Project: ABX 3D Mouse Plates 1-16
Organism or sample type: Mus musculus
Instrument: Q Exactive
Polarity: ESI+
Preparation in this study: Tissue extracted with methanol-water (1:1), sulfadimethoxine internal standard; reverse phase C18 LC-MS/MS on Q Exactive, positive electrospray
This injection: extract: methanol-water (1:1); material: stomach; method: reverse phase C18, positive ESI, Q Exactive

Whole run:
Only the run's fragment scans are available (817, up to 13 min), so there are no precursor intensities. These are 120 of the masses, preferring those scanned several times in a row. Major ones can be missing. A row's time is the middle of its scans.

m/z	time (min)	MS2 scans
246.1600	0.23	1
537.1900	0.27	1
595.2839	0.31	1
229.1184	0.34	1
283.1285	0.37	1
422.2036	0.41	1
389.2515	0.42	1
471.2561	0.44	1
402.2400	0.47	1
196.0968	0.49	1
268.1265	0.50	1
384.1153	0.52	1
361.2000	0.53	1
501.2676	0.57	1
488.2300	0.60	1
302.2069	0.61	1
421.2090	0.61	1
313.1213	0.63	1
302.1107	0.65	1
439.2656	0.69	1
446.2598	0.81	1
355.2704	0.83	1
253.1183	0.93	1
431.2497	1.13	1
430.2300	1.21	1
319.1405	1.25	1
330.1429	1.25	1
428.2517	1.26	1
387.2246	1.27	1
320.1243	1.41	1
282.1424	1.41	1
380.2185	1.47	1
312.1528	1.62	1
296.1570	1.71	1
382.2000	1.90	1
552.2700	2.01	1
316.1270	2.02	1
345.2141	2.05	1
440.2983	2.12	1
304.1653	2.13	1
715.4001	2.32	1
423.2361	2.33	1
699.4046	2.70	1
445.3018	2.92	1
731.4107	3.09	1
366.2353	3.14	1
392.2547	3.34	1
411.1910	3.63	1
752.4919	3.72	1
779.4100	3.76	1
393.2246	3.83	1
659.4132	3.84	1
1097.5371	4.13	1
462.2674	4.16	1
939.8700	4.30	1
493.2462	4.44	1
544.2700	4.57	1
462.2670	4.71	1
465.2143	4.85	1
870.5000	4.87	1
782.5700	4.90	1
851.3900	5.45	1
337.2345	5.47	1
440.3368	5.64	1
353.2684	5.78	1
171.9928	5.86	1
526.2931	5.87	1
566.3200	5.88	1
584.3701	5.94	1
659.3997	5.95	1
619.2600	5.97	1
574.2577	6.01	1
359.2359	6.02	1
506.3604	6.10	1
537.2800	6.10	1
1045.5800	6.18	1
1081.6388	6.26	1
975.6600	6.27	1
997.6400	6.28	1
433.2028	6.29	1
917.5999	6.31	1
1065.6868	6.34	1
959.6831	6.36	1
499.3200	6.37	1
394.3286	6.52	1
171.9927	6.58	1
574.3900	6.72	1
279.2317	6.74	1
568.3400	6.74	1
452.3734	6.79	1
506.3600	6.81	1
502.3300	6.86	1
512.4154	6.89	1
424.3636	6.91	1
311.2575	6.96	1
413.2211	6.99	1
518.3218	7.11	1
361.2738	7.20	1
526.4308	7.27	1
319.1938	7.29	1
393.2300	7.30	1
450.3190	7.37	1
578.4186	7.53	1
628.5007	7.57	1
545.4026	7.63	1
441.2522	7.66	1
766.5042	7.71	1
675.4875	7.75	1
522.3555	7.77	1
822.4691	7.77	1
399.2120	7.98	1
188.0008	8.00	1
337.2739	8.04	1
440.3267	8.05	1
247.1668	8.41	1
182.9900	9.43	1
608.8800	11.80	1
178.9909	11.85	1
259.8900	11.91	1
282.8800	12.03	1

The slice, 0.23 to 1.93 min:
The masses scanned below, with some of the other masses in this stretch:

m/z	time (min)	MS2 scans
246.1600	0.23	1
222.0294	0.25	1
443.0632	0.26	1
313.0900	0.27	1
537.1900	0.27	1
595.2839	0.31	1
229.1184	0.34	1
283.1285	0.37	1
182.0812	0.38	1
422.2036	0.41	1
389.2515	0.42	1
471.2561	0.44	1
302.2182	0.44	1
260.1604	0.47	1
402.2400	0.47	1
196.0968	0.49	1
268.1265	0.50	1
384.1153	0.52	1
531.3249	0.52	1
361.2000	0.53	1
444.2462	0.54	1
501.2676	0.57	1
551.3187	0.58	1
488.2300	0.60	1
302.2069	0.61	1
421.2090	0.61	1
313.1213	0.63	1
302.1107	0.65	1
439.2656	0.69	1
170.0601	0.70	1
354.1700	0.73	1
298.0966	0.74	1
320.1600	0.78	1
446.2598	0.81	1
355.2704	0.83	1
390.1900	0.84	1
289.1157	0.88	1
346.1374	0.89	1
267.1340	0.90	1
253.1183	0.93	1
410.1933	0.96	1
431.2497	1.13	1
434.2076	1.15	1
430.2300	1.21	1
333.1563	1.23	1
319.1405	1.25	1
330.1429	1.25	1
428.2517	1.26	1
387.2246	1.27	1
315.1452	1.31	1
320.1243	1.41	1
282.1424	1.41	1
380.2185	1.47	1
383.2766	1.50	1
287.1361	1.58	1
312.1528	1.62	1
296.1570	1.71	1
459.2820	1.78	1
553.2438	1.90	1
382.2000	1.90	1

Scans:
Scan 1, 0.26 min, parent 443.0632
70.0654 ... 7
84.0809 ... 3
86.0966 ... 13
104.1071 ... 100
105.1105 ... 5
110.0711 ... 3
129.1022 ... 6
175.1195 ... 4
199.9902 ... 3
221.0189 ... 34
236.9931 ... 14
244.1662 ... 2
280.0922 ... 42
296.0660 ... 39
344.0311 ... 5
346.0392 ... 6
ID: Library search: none. No confident formula. Fragments with one fitting formula: 129.1022 C6H13N2O+, 104.1071 C5H14NO+, 86.0966 C5H12N+, 70.0654 C4H8N+. Possible markers: 104.1071 (choline).

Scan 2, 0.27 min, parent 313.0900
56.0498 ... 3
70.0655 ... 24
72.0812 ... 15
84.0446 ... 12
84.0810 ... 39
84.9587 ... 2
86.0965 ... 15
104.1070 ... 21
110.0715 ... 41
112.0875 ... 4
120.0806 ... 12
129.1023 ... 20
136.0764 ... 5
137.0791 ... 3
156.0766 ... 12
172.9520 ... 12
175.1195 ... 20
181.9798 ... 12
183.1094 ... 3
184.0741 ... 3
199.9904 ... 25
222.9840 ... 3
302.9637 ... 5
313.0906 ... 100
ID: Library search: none. No confident formula. Fragments with one fitting formula: 156.0766 C6H10N3O2+, 136.0764 C8H10NO+, 129.1023 C6H13N2O+, 120.0806 C8H10N+, 110.0715 C5H8N3+, 104.1070 C5H14NO+, 86.0965 C5H12N+, 84.0810 C5H10N+, 84.0446 C4H6NO+, 72.0812 C4H10N+, 70.0655 C4H8N+, 56.0498 C3H6N+. Possible markers: 120.0806 (phenylalanine immonium), 110.0715 (histidine immonium), 104.1070 (choline).

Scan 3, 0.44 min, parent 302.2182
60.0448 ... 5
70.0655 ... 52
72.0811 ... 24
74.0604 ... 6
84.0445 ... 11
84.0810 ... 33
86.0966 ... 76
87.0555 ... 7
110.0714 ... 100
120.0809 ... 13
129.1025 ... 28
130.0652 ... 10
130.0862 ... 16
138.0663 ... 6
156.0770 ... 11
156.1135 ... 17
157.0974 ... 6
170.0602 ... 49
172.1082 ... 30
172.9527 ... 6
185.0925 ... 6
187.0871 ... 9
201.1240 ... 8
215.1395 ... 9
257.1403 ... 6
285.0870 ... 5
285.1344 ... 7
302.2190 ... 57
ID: Best ion formula, uncertain: C13H28N5O3+.
Peak formulas, by exact mass:
  60.0448 C2H6NO+
  70.0655 C4H8N+
  72.0811 C4H10N+
  74.0604 C3H8NO+
  84.0445 C4H6NO+
  84.0810 C5H10N+
  86.0966 C5H12N+
  87.0555 C3H7N2O+
  110.0714 C5H8N3+ loss of C8H20N2O3
  120.0809 C8H10N+
  129.1025 C6H13N2O+ loss of C7H15N3O2
  130.0652 C9H8N+
  130.0862 C6H12NO2+ loss of C7H16N4O
  138.0663 C6H8N3O+
  156.0770 C6H10N3O2+ loss of C7H18N2O
  156.1135 C7H14N3O+ loss of C6H14N2O2
  157.0974 C7H13N2O2+ loss of C6H15N3O
  172.1082 C7H14N3O2+ loss of C6H14N2O
  185.0925 C8H13N2O3+ loss of C5H15N3
  201.1240 C9H17N2O3+ loss of C4H11N3
  215.1395 C10H19N2O3+ loss of C3H9N3
  302.2190 precursor

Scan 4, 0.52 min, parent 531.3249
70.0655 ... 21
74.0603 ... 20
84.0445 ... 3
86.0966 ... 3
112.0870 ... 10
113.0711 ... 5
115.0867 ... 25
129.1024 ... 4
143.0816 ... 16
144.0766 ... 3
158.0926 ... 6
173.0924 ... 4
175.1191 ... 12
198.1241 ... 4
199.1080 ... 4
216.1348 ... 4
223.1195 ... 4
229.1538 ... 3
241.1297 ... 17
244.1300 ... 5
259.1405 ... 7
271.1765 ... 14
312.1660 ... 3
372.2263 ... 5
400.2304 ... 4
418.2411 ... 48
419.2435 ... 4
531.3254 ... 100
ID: Ion C22H43N8O7+, likely [M+H]+ of C22H42N8O7; structure open.
Chance of each structure for C22H42N8O7 [M+H]+:
  CC(C)CC(NC(=O)C(CCCNC(=N)N)NC(=O)C(NC(=O)C(C)NC(=O)C(C)N)C(C)O)C(=O)O (in silico) 8%
  CCC(C)C(NC(=O)C(CCCNC(=N)N)NC(=O)C(NC(=O)C(C)NC(=O)C(C)N)C(C)O)C(=O)O (in silico) 4%
  something else 88%
Peak formulas, by exact mass:
  70.0655 C4H8N+
  74.0603 C3H8NO+
  84.0445 C4H6NO+
  86.0966 C5H12N+
  112.0870 C5H10N3+
  113.0711 C5H9N2O+
  115.0867 C5H11N2O+
  129.1024 C6H13N2O+
  143.0816 C6H11N2O2+
  144.0766 C5H10N3O2+
  158.0926 C6H12N3O2+
  173.0924 C7H13N2O3+
  175.1191 C6H15N4O2+
  198.1241 C9H16N3O2+
  199.1080 C9H15N2O3+
  216.1348 C9H18N3O3+
  223.1195 C10H15N4O2+
  241.1297 C10H17N4O3+
  259.1405 C10H19N4O4+
  271.1765 C12H23N4O3+
  312.1660 C13H22N5O4+
  400.2304 C16H30N7O5+ loss of C6H13NO2
  418.2411 C16H32N7O6+ loss of C6H11NO
  531.3254 precursor

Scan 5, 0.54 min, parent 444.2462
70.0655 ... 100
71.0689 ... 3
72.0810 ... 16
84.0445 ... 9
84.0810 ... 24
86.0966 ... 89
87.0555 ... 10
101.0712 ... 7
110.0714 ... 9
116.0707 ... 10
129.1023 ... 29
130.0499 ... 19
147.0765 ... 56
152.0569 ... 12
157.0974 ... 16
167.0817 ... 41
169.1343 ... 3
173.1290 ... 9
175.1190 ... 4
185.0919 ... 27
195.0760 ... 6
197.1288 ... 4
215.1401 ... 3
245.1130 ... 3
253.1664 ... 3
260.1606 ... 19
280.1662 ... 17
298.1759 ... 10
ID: Ion C19H34N5O7+, likely [M+H]+ of C19H33N5O7; structure open. Likely class: Polypeptides.
Chance of each structure for C19H33N5O7 [M+H]+:
  CC(C)CC(NC(=O)C(CO)NC(=O)C1CCCN1)C(=O)NC(CCC(N)=O)C(=O)O (in silico) 7%
  CCC(C)C(NC(=O)C(CO)NC(=O)C1CCCN1)C(=O)NC(CCC(N)=O)C(=O)O (in silico) 4%
  something else 89%
Peak formulas, by exact mass:
  70.0655 C4H8N+
  72.0810 C4H10N+
  84.0445 C4H6NO+
  84.0810 C5H10N+
  86.0966 C5H12N+
  87.0555 C3H7N2O+
  101.0712 C4H9N2O+
  110.0714 C5H8N3+
  116.0707 C5H10NO2+
  129.1023 C6H13N2O+
  130.0499 C5H8NO3+
  147.0765 C5H11N2O3+
  152.0569 C5H6N5O+
  157.0974 C7H13N2O2+
  167.0817 C8H11N2O2+
  173.1290 C8H17N2O2+
  185.0919 C8H13N2O3+
  195.0760 C9H11N2O3+
  197.1288 C10H17N2O2+
  260.1606 C11H22N3O4+ loss of C8H12N2O3
  280.1662 C14H22N3O3+ loss of C5H12N2O4
  298.1759 C14H24N3O4+ loss of C5H10N2O3

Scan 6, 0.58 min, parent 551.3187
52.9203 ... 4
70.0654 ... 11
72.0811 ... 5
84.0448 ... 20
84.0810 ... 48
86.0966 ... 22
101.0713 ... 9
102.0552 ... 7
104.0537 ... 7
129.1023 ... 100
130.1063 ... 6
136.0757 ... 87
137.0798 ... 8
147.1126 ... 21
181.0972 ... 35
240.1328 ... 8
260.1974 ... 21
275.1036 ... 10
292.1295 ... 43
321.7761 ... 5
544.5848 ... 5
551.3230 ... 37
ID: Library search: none. Candidate ion formulas, none certain: C26H43N6O7+, score 0.21. Fragments with one fitting formula: 147.1126 C6H15N2O2+, 136.0757 C8H10NO+, 129.1023 C6H13N2O+, 102.0552 C4H8NO2+, 101.0713 C4H9N2O+, 86.0966 C5H12N+, 84.0810 C5H10N+, 84.0448 C4H6NO+, 72.0811 C4H10N+, 70.0654 C4H8N+. Possible markers: 136.0757 (tyrosine immonium), 86.0966 (leucine or isoleucine immonium), 84.0810 (lysine or pipecolate immonium).

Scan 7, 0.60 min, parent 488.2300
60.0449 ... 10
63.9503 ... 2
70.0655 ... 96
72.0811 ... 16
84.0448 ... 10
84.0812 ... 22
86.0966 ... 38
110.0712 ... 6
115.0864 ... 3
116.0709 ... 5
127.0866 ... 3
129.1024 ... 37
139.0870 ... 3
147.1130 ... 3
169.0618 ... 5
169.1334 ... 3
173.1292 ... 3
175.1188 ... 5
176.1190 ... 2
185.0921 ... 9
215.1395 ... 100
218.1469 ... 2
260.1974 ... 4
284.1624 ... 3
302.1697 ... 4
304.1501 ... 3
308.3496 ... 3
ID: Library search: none. No confident formula. Fragments with one fitting formula: 129.1024 C6H13N2O+, 110.0712 C5H8N3+, 86.0966 C5H12N+, 84.0812 C5H10N+, 84.0448 C4H6NO+, 72.0811 C4H10N+, 70.0655 C4H8N+, 60.0449 C2H6NO+. Possible markers: 86.0966 (leucine or isoleucine immonium), 84.0812 (lysine or pipecolate immonium), 70.0655 (proline immonium).

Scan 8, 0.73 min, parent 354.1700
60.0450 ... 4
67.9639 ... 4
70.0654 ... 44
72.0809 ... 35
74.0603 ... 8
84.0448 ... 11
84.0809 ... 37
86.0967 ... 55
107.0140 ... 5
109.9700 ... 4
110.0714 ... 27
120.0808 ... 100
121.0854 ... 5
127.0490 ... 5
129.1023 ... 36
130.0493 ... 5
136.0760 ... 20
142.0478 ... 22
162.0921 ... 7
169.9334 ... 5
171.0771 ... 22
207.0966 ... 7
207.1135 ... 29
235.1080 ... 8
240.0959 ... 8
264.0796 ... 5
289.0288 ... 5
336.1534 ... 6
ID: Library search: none. No confident formula. Fragments with one fitting formula: 136.0760 C8H10NO+, 130.0493 C5H8NO3+, 129.1023 C6H13N2O+, 120.0808 C8H10N+, 110.0714 C5H8N3+, 86.0967 C5H12N+, 84.0809 C5H10N+, 84.0448 C4H6NO+, 74.0603 C3H8NO+, 72.0809 C4H10N+, 70.0654 C4H8N+. Possible markers: 136.0760 (tyrosine immonium), 120.0808 (phenylalanine immonium), 110.0714 (histidine immonium).

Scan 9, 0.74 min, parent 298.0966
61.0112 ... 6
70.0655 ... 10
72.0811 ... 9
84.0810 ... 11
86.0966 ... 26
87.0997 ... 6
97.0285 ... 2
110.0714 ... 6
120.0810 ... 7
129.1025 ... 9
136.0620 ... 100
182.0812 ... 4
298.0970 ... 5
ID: Tentative: 5'-methylthioadenosine (C11H15N5O3S, [M+H]+), CSCC1OC(n2cnc3c(N)ncnc32)C(O)C1O, or a close isomer. (Nucleosides, nucleotides, and analogues > 5-deoxyribonucleosides).
Peak formulas, by exact mass:
  61.0112 C2H5S+
  97.0285 C5H5O2+
  136.0620 C5H6N5+ loss of C6H10O3S
  298.0970 precursor

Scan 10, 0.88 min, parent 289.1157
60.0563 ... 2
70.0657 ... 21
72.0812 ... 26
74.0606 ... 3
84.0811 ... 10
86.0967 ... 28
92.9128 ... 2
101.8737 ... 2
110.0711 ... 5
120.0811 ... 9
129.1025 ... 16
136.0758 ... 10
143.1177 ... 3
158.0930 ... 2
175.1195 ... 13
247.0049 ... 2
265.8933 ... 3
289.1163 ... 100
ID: Ion C13H18N2NaO4+, likely [M+Na]+ of C13H18N2O4; structure open. Likely class: Carboxylic acids and derivatives.
Chance of each structure for C13H18N2O4 [M+Na]+:
  COC(=O)C(Cc1ccccc1)NC(=O)C(N)CO (in silico) 14%
  something else 86%
Peak formulas, by exact mass:
  70.0657 C4H8N+
  72.0812 C4H10N+
  74.0606 C3H8NO+
  84.0811 C5H10N+
  86.0967 C5H12N+
  120.0811 C8H10N+ loss of C5H8NNaO4
  129.1025 C6H13N2O+ loss of C7H5NaO3
  136.0758 C8H10NO+ loss of C5H8NNaO3
  143.1177 C7H15N2O+ loss of C6H3NaO3
  289.1163 precursor

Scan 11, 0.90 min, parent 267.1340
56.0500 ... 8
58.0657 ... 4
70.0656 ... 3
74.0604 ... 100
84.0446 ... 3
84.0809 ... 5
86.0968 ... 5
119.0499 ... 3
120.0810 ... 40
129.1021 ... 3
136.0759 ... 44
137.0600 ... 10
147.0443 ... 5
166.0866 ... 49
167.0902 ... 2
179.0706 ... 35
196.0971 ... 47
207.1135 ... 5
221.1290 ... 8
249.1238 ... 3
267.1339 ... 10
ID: Appears at about the same time as scan 10, and together they fit one molecule, C13H18N2O4, as [M+Na]+ there and [M+H]+ here. Formula C13H18N2O4, ion [M+H]+. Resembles H-Thr-Phe-OH (CC(O)C(N)C(=O)NC(Cc1ccccc1)C(=O)O) but not peak for peak; possibly an isomer. Compound class: Organic acids and derivatives / Carboxylic acids and derivatives.
Peak formulas, by exact mass:
  56.0500 C3H6N+
  58.0657 C3H8N+
  70.0656 C4H8N+ loss of C9H11NO4
  74.0604 C3H8NO+ loss of C10H11NO3
  84.0446 C4H6NO+ loss of C9H13NO3
  84.0809 C5H10N+ loss of C8H9NO4
  86.0968 C5H12N+ loss of C8H7NO4
  120.0810 C8H10N+ loss of C5H9NO4
  129.1021 C6H13N2O+ loss of C7H6O3
  136.0759 C8H10NO+ loss of C5H9NO3
  137.0600 C8H9O2+ loss of C5H10N2O2
  166.0866 C9H12NO2+ loss of C4H7NO2
  179.0706 C10H11O3+ loss of C3H8N2O
  221.1290 C12H17N2O2+ loss of CH2O2
  249.1238 C13H17N2O3+ loss of H2O
  267.1339 precursor

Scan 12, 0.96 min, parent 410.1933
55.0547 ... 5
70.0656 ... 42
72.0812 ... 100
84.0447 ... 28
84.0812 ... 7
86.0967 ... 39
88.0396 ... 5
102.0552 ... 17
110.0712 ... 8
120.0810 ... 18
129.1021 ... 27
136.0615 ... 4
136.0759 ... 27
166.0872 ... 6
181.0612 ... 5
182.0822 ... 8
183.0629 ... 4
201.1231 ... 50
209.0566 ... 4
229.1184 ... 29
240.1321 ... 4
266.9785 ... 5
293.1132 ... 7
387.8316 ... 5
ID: Ion C19H28N3O7+, likely [M+H]+ of C19H27N3O7; structure open. Likely class: Polypeptides.
Chance of each structure for C19H27N3O7 [M+H]+:
  Val-Glu-Tyr, CC(C)C(N)C(=O)NC(CCC(=O)O)C(=O)NC(Cc1ccc(O)cc1)C(=O)O 48%
  Glu-Val-Tyr, CC(C)C(NC(=O)C(N)CCC(=O)O)C(=O)NC(Cc1ccc(O)cc1)C(=O)O 8%
  something else 44%
Peak formulas, by exact mass:
  55.0547 C4H7+
  70.0656 C4H8N+
  72.0812 C4H10N+
  84.0447 C4H6NO+
  84.0812 C5H10N+
  86.0967 C5H12N+
  88.0396 C3H6NO2+
  102.0552 C4H8NO2+
  110.0712 C5H8N3+
  120.0810 C8H10N+
  129.1021 C6H13N2O+
  136.0615 C4H10NO4+
  136.0759 C8H10NO+
  166.0872 C9H12NO2+
  181.0612 C8H9N2O3+
  182.0822 C9H12NO3+
  201.1231 C9H17N2O3+
  209.0566 C9H9N2O4+
  229.1184 C10H17N2O4+ loss of C9H11NO3
  293.1132 C14H17N2O5+ loss of C5H11NO2

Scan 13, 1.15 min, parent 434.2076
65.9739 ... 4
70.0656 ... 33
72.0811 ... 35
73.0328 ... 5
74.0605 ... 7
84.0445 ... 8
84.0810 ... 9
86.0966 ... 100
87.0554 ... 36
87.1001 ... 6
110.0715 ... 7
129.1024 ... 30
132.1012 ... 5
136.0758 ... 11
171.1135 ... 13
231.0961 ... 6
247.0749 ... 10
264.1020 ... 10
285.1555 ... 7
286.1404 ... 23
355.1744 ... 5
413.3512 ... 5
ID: Ion C17H32N5O6S+, likely [M+H]+ of C17H31N5O6S; structure open. Likely class: Polypeptides.
Chance of each structure for C17H31N5O6S [M+H]+:
  CSCCC(NC(=O)C(CC(N)=O)NC(=O)CNC(=O)C(N)CC(C)C)C(=O)O (in silico) 8%
  CCC(C)C(N)C(=O)NCC(=O)NC(CC(N)=O)C(=O)NC(CCSC)C(=O)O (in silico) 3%
  something else 89%
Peak formulas, by exact mass:
  70.0656 C4H8N+
  72.0811 C4H10N+
  74.0605 C3H8NO+
  84.0445 C4H6NO+
  84.0810 C5H10N+
  86.0966 C5H12N+
  87.0554 C3H7N2O+
  110.0715 C5H8N3+
  129.1024 C6H13N2O+
  132.1012 C6H14NO2+
  136.0758 C8H10NO+
  171.1135 C8H15N2O2+
  247.0749 C9H15N2O4S+ loss of C8H17N3O2
  264.1020 C9H18N3O4S+ loss of C8H14N2O2
  285.1555 C12H21N4O4+ loss of C5H11NO2S
  286.1404 C12H20N3O5+ loss of C5H12N2OS

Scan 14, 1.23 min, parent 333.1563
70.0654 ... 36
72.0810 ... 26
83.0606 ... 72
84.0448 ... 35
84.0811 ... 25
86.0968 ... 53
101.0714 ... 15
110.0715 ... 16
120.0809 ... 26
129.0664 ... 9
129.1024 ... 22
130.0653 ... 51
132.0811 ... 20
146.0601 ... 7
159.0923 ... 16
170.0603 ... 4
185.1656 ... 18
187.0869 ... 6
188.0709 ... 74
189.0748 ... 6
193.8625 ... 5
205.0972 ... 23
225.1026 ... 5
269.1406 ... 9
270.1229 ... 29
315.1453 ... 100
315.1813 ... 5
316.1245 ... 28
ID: Tentatively Glutaminyl-tryptophan, NC(=O)CCC(N)C(=O)NC(Cc1c[nH]c2ccccc12)C(=O)O or a related isomer (C16H20N4O4, [M+H]+). Likely class: Carboxylic acids and derivatives.
Peak formulas, by exact mass:
  70.0654 C4H8N+
  72.0810 C4H10N+
  83.0606 C4H7N2+
  84.0448 C4H6NO+
  84.0811 C5H10N+
  86.0968 C5H12N+
  101.0714 C4H9N2O+
  110.0715 C5H8N3+
  120.0809 C8H10N+
  129.0664 C5H9N2O2+
  129.1024 C6H13N2O+
  130.0653 C9H8N+
  132.0811 C9H10N+
  146.0601 C9H8NO+ loss of C7H13N3O3
  159.0923 C10H11N2+ loss of C6H10N2O4
  170.0603 C11H8NO+ loss of C5H13N3O3
  187.0869 C11H11N2O+ loss of C5H10N2O3
  188.0709 C11H10NO2+ loss of C5H11N3O2
  205.0972 C11H13N2O2+ loss of C5H8N2O2
  225.1026 C14H13N2O+ loss of C2H8N2O3
  269.1406 C15H17N4O+ loss of CH2O2 + H2O
  270.1229 C15H16N3O2+ loss of CH5NO2
  315.1453 C16H19N4O3+ loss of H2O

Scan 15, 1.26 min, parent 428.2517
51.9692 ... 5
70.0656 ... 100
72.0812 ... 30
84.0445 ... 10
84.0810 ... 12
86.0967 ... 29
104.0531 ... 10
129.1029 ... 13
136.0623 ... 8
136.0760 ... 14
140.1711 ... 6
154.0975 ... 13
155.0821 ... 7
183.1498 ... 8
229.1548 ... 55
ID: Best ion formula, uncertain: C19H34N5O6+. This ion alone may not settle the call.
Peak formulas, by exact mass:
  70.0656 C4H8N+
  72.0812 C4H10N+
  84.0445 C4H6NO+
  84.0810 C5H10N+
  86.0967 C5H12N+
  129.1029 C6H13N2O+
  136.0623 C5H6N5+
  136.0760 C8H10NO+
  154.0975 C7H12N3O+
  155.0821 C7H11N2O2+
  183.1498 C10H19N2O+
  229.1548 C11H21N2O3+ loss of C8H13N3O3

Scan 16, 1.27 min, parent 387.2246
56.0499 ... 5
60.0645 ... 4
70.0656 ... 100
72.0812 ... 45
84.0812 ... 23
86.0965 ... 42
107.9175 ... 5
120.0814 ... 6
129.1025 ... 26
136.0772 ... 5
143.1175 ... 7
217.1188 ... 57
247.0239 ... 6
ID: Ion C17H31N4O6+, likely [M+H]+ of C17H30N4O6; structure open. Likely class: Polypeptides.
Chance of each structure for C17H30N4O6 [M+H]+:
  CCC(C)C(NC(=O)CN)C(=O)N1CCCC1C(=O)NC(C(=O)O)C(C)O (in silico) 7%
  CC(C)CC(NC(=O)CN)C(=O)N1CCCC1C(=O)NC(C(=O)O)C(C)O (in silico) 3%
  something else 90%
Peak formulas, by exact mass:
  56.0499 C3H6N+
  70.0656 C4H8N+
  72.0812 C4H10N+
  84.0812 C5H10N+
  86.0965 C5H12N+
  120.0814 C8H10N+
  129.1025 C6H13N2O+
  143.1175 C7H15N2O+
  217.1188 C9H17N2O4+ loss of C8H14N2O2

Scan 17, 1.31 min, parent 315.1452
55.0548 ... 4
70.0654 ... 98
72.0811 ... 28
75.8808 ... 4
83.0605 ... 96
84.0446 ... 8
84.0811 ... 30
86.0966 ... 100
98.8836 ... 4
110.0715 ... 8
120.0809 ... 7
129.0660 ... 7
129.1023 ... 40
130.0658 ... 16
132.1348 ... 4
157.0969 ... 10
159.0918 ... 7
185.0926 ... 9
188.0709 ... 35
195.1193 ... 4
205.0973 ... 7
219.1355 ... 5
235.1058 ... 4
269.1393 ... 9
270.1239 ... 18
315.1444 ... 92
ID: Elutes with scan 14, and the two masses fit one molecule, C16H20N4O4, as [M+H]+ there and [M+H-H2O]+ here. The ion is then C16H19N4O3+.
Chance of each structure:
  Glutaminyl-tryptophan, NC(=O)CCC(N)C(=O)NC(Cc1c[nH]c2ccccc12)C(=O)O as [M+H-H2O]+ 15%
  NC1=NC(C(=O)NC(Cc2c[nH]c3ccccc23)C(=O)O)CC1 as [M+H]+ (in silico) 11%
  something else 74%
Peak formulas, by exact mass:
  55.0548 C4H7+
  70.0654 C4H8N+
  72.0811 C4H10N+
  83.0605 C4H7N2+
  84.0446 C4H6NO+
  84.0811 C5H10N+
  86.0966 C5H12N+
  110.0715 C5H8N3+
  120.0809 C8H10N+ loss of C8H9N3O3
  129.0660 C5H9N2O2+ loss of C11H10N2O
  129.1023 C6H13N2O+ loss of C10H6N2O2
  130.0658 C9H8N+ loss of C7H11N3O3
  157.0969 C7H13N2O2+ loss of C9H6N2O
  159.0918 C10H11N2+ loss of C6H8N2O3
  185.0926 C8H13N2O3+ loss of C8H6N2
  188.0709 C11H10NO2+ loss of C5H9N3O
  205.0973 C11H13N2O2+ loss of C5H6N2O
  269.1393 C15H17N4O+ loss of CH2O2
  270.1239 C15H16N3O2+ loss of CH3NO
  315.1444 precursor

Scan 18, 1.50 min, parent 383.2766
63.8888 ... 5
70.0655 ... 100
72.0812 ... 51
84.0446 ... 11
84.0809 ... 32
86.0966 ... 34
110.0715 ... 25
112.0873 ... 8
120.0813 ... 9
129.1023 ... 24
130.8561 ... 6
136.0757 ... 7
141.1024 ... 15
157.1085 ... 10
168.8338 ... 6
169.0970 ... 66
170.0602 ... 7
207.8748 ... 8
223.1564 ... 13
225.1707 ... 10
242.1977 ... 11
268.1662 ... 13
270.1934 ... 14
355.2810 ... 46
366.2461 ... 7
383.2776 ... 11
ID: Tentatively leucylisoleucylarginine, CCC(C)C(NC(=O)C(N)CC(C)C)C(=O)NC(CCCN=C(N)N)C(=O)O or a related isomer (C18H36N6O4, [M+H-H2O]+). This ion alone may not settle the call.
Peak formulas, by exact mass:
  70.0655 C4H8N+
  72.0812 C4H10N+
  84.0446 C4H6NO+
  84.0809 C5H10N+
  86.0966 C5H12N+
  110.0715 C5H8N3+
  112.0873 C5H10N3+
  120.0813 C8H10N+
  129.1023 C6H13N2O+
  136.0757 C8H10NO+
  141.1024 C7H13N2O+
  157.1085 C6H13N4O+
  169.0970 C8H13N2O2+
  170.0602 C11H8NO+
  223.1564 C11H19N4O+ loss of C7H16N2O2
  225.1707 C11H21N4O+ loss of C7H14N2O2
  242.1977 C11H24N5O+ loss of C7H11NO2
  268.1662 C13H22N3O3+ loss of C5H13N3
  270.1934 C12H24N5O2+ loss of C6H11NO
  355.2810 C17H35N6O2+ loss of CO
  383.2776 precursor

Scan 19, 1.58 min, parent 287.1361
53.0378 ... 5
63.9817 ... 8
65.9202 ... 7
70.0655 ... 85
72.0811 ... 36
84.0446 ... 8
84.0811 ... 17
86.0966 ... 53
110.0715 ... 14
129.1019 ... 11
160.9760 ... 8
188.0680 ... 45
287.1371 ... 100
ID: Ion C14H20N2NaO3+, likely [M+Na]+ of C14H20N2O3; structure open. Likely class: Carboxylic acids and derivatives.
Chance of each structure for C14H20N2O3 [M+Na]+:
  Valylphenylalanine, CC(C)C(N)C(=O)NC(Cc1ccccc1)C(=O)O 17%
  Phenylalanylvaline, CC(C)C(NC(=O)C(N)Cc1ccccc1)C(=O)O 9%
  something else 74%
Peak formulas, by exact mass:
  53.0378 C4H5+
  70.0655 C4H8N+
  72.0811 C4H10N+
  84.0446 C4H6NO+
  84.0811 C5H10N+
  86.0966 C5H12N+
  129.1019 C6H13N2O+ loss of C8H7NaO2
  188.0680 C9H11NNaO2+ loss of C5H9NO
  287.1371 precursor

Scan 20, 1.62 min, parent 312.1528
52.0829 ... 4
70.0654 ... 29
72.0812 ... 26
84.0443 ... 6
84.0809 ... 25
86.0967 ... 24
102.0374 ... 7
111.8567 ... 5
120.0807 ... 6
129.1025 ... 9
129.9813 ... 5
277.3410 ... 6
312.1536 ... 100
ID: Level 4: C18H22N3S+.
Peak formulas, by exact mass:
  70.0654 C4H8N+
  72.0812 C4H10N+
  84.0809 C5H10N+
  86.0967 C5H12N+
  102.0374 C4H8NS+
  120.0807 C8H10N+ loss of C10H12N2S
  312.1536 precursor

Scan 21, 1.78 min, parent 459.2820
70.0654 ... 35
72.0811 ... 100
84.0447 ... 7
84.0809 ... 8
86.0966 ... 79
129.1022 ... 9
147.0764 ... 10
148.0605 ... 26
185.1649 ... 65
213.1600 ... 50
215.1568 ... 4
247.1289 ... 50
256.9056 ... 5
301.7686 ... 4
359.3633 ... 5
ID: Ion C21H39N4O7+, likely [M+H]+ of C21H38N4O7; structure open. Likely class: Polypeptides.
Peak formulas, by exact mass:
  70.0654 C4H8N+
  72.0811 C4H10N+
  84.0447 C4H6NO+
  84.0809 C5H10N+
  86.0966 C5H12N+
  129.1022 C6H13N2O+
  147.0764 C5H11N2O3+
  148.0605 C5H10NO4+
  185.1649 C10H21N2O+
  213.1600 C11H21N2O2+
  247.1289 C10H19N2O5+

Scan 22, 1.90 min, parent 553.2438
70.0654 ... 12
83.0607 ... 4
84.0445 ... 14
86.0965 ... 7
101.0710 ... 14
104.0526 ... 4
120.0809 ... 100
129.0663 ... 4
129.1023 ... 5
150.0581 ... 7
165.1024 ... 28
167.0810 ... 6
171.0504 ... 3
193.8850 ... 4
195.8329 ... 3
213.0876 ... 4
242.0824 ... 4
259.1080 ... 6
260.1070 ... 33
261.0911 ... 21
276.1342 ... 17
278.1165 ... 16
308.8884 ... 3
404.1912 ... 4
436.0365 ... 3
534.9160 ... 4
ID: Ion C24H37N6O7S+, likely [M+H]+ of C24H36N6O7S; structure open. Likely class: Polypeptides.
Chance of each structure for C24H36N6O7S [M+H]+:
  CSCCC(NC(=O)C(CCC(N)=O)NC(=O)C(CCC(N)=O)NC(=O)C(N)Cc1ccccc1)C(=O)O (in silico) 21%
  something else 79%
Peak formulas, by exact mass:
  70.0654 C4H8N+
  84.0445 C4H6NO+
  86.0965 C5H12N+
  101.0710 C4H9N2O+
  120.0809 C8H10N+
  129.0663 C5H9N2O2+
  129.1023 C6H13N2O+
  150.0581 C5H12NO2S+
  165.1024 C9H13N2O+
  167.0810 C8H11N2O2+
  276.1342 C14H18N3O3+
  278.1165 C10H20N3O4S+

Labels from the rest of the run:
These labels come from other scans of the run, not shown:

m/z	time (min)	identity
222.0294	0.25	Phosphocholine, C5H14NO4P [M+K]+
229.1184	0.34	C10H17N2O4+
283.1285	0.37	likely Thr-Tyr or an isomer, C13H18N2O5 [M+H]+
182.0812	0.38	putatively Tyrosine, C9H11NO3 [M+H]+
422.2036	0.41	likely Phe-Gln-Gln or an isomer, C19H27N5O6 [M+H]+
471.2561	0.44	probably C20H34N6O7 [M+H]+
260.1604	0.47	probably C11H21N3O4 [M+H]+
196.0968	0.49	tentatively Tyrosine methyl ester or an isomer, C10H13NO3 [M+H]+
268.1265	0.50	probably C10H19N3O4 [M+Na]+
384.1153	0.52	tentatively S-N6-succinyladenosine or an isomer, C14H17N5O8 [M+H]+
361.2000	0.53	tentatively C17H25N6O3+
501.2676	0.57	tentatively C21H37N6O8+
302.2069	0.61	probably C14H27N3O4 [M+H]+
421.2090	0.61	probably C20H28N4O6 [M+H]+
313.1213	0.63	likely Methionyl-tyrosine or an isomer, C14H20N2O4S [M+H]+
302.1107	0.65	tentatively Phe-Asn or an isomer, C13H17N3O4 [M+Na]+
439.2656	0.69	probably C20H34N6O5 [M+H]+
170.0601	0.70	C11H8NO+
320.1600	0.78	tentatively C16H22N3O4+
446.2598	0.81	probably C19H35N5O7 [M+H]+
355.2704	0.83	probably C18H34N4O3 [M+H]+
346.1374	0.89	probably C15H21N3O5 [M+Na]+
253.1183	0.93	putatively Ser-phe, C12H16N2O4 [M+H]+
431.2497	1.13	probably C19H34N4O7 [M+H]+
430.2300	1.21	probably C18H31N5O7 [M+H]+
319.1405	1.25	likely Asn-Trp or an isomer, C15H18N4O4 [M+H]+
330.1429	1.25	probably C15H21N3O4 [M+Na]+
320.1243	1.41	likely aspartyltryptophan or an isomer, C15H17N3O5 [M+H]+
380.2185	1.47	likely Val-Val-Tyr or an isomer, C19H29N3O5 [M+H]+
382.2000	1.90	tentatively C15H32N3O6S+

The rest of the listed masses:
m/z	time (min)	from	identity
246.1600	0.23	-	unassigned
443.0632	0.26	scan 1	unassigned
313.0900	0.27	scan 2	unassigned
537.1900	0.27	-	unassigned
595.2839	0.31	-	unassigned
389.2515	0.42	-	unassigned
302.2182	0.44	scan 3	tentatively C13H28N5O3+
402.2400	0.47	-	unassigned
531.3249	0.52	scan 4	probably C22H42N8O7 [M+H]+
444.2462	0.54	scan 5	probably C19H33N5O7 [M+H]+
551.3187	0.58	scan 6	unassigned
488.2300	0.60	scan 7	unassigned
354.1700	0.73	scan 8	unassigned
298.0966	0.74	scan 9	tentatively 5'-methylthioadenosine or an isomer, C11H15N5O3S [M+H]+
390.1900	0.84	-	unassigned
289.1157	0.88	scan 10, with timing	probably [M+Na]+ of the molecule that gives 267.1340 (tentatively H-Thr-Phe-OH or an isomer)
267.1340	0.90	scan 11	tentatively H-Thr-Phe-OH or an isomer, C13H18N2O4 [M+H]+
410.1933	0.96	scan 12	probably C19H27N3O7 [M+H]+
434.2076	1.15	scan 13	probably C17H31N5O6S [M+H]+
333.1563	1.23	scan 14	tentatively Glutaminyl-tryptophan or an isomer, C16H20N4O4 [M+H]+
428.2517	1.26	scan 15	tentatively C19H34N5O6+
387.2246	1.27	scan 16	probably C17H30N4O6 [M+H]+
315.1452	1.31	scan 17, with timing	probably [M+H-H2O]+ of the molecule that gives 333.1563 (tentatively Glutaminyl-tryptophan or an isomer)
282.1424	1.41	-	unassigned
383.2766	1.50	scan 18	tentatively leucylisoleucylarginine or an isomer, C18H36N6O4 [M+H-H2O]+
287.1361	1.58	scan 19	probably C14H20N2O3 [M+Na]+
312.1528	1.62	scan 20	C18H22N3S+
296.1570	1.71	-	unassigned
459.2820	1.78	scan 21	probably C21H38N4O7 [M+H]+
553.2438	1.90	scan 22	probably C24H36N6O7S [M+H]+

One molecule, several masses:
- At 0.90 min, 2 masses probably come from one molecule, tentatively H-Thr-Phe-OH or an isomer (C13H18N2O4): 267.1340 [M+H]+ and 289.1157 [M+Na]+.
- At 1.23 min, 2 masses probably come from one molecule, tentatively Glutaminyl-tryptophan or an isomer (C16H20N4O4): 333.1563 [M+H]+ and 315.1452 [M+H-H2O]+.